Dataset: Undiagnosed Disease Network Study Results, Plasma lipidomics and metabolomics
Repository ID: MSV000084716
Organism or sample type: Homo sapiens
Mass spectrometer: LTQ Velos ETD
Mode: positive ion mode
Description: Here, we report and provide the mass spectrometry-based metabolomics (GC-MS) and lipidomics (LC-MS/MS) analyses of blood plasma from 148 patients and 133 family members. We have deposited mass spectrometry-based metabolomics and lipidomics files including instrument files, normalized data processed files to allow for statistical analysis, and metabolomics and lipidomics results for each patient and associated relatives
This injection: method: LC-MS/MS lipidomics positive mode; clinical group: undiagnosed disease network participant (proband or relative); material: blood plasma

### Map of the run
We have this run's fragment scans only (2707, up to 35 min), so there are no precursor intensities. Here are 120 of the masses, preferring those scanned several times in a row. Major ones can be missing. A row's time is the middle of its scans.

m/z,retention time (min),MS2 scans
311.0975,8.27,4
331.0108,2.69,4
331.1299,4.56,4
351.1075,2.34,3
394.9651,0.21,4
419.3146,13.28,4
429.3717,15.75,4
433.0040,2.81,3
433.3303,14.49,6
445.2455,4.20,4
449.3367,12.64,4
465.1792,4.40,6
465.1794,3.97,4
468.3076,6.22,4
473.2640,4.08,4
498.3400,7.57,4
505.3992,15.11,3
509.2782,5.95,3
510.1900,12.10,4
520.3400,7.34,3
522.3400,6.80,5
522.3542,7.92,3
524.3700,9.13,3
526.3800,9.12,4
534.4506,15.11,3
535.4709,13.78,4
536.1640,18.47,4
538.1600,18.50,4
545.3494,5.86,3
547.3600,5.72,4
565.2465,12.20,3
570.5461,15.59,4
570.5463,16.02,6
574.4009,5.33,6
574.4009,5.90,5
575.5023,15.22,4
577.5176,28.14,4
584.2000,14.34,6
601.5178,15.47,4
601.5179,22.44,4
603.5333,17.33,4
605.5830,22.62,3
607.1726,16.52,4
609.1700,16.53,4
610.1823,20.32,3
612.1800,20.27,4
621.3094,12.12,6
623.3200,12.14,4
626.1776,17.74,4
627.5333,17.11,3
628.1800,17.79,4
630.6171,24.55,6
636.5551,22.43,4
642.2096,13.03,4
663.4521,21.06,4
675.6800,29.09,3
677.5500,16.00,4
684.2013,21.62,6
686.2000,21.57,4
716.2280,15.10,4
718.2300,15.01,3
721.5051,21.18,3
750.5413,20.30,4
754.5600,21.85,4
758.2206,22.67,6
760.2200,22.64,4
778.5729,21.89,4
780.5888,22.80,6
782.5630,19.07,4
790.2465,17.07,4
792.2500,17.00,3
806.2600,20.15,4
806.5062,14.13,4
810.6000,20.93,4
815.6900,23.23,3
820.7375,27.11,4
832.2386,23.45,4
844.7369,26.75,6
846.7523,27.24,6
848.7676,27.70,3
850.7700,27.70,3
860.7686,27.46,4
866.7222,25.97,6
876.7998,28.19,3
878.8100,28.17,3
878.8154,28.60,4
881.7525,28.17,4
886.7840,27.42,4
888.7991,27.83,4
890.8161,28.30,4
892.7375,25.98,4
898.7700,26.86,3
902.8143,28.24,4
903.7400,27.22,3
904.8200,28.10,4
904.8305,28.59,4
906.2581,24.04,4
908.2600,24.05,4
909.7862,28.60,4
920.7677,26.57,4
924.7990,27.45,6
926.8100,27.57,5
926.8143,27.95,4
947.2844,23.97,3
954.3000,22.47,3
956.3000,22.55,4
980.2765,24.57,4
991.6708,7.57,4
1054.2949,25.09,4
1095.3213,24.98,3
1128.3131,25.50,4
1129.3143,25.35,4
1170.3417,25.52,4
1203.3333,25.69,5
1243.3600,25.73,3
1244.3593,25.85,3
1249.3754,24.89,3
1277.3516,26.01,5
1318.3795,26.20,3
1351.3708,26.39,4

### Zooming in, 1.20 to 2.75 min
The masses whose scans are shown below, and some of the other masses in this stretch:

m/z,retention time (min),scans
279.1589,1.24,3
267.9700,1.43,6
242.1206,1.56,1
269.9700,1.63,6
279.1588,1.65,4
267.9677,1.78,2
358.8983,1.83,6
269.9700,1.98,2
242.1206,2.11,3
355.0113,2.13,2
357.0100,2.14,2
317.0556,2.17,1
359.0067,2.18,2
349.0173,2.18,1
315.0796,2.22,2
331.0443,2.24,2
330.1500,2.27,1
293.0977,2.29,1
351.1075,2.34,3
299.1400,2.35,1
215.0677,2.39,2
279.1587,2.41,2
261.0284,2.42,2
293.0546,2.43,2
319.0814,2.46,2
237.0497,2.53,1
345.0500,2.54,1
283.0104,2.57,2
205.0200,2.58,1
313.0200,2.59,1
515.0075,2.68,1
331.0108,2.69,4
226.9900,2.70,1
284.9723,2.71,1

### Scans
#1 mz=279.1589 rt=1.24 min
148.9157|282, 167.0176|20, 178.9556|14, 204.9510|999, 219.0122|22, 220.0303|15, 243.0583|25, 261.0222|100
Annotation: The ion is C16H23O4+. This scan alone may not settle the call. Some main peaks are unassigned, so the spectrum may be mixed.

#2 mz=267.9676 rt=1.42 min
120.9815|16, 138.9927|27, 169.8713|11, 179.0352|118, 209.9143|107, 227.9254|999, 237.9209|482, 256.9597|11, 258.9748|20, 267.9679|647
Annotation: Likely inorganic or metal-containing ion.

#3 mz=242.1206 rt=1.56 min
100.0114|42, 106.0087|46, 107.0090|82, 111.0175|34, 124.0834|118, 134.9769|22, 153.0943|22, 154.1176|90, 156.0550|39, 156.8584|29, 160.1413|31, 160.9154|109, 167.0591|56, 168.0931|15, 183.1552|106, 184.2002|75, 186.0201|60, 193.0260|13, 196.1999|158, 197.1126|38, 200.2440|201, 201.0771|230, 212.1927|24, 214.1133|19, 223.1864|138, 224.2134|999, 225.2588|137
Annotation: Best ion formula, uncertain: C12H20NO2S+. This scan alone may not settle the call. Some main peaks are unassigned, so the spectrum may be mixed.

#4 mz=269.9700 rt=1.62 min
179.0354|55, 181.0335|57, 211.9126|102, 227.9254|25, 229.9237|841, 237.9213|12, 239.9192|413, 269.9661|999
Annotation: Likely inorganic or metal-containing ion.

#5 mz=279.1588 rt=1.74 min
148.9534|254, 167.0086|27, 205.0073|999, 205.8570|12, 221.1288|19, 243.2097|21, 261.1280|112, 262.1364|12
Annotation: The ion is C16H23O4+. This scan alone may not settle the call. Some main peaks are unassigned, so the spectrum may be mixed.

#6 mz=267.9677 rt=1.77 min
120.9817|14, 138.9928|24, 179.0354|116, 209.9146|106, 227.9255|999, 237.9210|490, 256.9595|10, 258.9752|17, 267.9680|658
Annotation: Likely inorganic or metal-containing ion.

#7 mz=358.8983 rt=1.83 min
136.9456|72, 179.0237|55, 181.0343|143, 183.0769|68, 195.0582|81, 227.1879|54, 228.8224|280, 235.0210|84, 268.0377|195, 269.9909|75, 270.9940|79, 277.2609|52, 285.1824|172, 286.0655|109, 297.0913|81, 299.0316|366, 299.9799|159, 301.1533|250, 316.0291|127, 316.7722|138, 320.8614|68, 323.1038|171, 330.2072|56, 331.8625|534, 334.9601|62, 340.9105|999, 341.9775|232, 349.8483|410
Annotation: Likely inorganic or metal-containing ion. This scan alone may not settle the call.

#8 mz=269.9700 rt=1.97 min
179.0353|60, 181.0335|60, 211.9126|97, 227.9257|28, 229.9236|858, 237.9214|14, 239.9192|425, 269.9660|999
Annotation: Likely inorganic or metal-containing ion.

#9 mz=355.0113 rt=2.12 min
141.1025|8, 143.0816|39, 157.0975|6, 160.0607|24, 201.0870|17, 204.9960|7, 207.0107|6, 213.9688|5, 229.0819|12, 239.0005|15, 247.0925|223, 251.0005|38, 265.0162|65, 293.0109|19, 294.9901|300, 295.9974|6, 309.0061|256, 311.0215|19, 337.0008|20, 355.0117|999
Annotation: Losses from the precursor: CH2O2 to 309.0061, C2H4O2 to 294.9901. By mass alone: 143.0816 C6H11N2O2+.

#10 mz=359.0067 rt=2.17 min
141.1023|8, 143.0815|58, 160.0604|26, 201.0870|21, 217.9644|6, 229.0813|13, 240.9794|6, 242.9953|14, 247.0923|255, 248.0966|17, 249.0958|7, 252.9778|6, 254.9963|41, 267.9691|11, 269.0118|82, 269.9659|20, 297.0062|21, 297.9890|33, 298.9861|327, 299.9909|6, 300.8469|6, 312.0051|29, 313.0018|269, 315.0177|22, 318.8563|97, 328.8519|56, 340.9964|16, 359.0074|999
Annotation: Losses from the precursor: CH2O2 to 313.0018, C2H4O2 to 298.9861. By mass alone: 143.0815 C6H11N2O2+.

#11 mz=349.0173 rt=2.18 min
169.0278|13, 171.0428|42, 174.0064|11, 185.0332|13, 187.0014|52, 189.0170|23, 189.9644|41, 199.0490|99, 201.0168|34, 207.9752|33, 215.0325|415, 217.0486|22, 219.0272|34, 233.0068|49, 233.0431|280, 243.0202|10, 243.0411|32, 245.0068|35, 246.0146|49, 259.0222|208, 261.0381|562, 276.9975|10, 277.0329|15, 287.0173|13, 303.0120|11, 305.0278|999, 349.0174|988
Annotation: Formula candidates: C9H10N4O9P+, score 0.36. Losses from the precursor: CO2 to 305.0278.

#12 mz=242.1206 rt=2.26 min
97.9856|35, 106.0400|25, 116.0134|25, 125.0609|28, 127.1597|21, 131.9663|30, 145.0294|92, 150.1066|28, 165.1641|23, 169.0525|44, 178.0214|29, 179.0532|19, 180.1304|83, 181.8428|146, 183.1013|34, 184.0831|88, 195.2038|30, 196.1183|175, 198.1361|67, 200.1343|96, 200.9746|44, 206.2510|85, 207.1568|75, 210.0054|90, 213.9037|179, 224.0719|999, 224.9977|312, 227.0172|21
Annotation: Best ion formula, uncertain: C12H20NO2S+. This scan alone may not settle the call. Some main peaks are unassigned, so the spectrum may be mixed.

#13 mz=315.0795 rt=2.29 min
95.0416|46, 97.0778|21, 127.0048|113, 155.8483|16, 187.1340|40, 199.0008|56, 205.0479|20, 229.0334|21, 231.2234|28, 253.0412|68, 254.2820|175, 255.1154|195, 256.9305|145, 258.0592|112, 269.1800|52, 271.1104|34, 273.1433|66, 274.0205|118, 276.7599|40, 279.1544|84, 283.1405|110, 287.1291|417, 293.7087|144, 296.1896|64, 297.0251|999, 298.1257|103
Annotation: The ion is C10H16N2NaO8+. Another ion of the same compound would help confirm this. Some main peaks are unassigned, so the spectrum may be mixed.

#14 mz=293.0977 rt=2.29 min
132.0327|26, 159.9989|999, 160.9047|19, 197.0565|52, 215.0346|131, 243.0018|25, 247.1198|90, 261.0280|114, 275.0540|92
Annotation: The ion is C10H17N2O8+. This scan alone may not settle the call.

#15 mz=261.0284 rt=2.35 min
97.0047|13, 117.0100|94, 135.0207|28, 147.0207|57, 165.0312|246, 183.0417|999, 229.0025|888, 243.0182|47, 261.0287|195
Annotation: Likely metal adduct ion.

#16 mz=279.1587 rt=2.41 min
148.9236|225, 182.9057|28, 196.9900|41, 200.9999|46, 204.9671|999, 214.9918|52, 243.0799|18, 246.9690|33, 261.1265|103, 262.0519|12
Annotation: The ion is C16H23O4+. This scan alone may not settle the call. Some main peaks are unassigned, so the spectrum may be mixed.

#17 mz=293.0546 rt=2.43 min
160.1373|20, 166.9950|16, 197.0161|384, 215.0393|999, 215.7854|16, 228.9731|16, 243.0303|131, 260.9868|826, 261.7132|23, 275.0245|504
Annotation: Likely inorganic or metal-containing ion. This scan alone may not settle the call.

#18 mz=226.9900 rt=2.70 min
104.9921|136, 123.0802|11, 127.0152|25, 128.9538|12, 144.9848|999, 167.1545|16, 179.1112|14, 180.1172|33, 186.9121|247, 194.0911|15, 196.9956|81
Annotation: Likely inorganic or metal-containing ion.

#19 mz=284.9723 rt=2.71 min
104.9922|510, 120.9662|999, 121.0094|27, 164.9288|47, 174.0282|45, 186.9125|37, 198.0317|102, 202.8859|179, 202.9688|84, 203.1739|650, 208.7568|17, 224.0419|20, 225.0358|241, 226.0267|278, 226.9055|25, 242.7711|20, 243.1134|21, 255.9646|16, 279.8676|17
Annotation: Reads as salt cluster ion (C6H9O6Na3K+).

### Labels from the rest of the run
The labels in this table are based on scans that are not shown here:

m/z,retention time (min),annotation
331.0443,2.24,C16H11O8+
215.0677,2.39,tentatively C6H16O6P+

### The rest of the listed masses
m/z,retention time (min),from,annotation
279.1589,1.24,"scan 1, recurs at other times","probably C16H23O4+ (the spectrum may be mixed) (perhaps background, or a peak's tail)"
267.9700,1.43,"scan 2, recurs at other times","probably an inorganic or metal-containing ion (perhaps background, or a peak's tail)"
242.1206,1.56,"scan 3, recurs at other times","tentatively C12H20NO2S+ (the spectrum may be mixed) (perhaps background, or a peak's tail)"
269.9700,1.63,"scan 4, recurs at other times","probably an inorganic or metal-containing ion (perhaps background, or a peak's tail)"
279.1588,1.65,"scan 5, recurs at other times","probably C16H23O4+ (the spectrum may be mixed) (perhaps background, or a peak's tail)"
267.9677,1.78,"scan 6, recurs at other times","probably an inorganic or metal-containing ion (perhaps background, or a peak's tail)"
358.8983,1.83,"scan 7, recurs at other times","probably an inorganic or metal-containing ion (perhaps background, or a peak's tail)"
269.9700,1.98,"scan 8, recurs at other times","probably an inorganic or metal-containing ion (perhaps background, or a peak's tail)"
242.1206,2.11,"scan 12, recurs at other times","tentatively C12H20NO2S+ (the spectrum may be mixed) (perhaps background, or a peak's tail)"
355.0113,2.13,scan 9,not assigned
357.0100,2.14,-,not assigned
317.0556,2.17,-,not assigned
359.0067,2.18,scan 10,not assigned
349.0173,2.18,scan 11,not assigned
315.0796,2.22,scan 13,probably C10H16N2NaO8+ (the spectrum may be mixed)
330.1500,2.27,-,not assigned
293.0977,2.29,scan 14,probably C10H17N2O8+
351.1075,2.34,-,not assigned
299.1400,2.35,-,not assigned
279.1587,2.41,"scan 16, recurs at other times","probably C16H23O4+ (the spectrum may be mixed) (perhaps background, or a peak's tail)"
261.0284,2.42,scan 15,probably a metal adduct ion
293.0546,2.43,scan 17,probably an inorganic or metal-containing ion
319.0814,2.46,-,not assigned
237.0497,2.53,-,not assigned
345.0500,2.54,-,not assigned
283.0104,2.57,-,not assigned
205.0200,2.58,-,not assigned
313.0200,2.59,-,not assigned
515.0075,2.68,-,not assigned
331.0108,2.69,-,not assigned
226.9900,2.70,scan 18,probably an inorganic or metal-containing ion
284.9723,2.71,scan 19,probably a salt cluster ion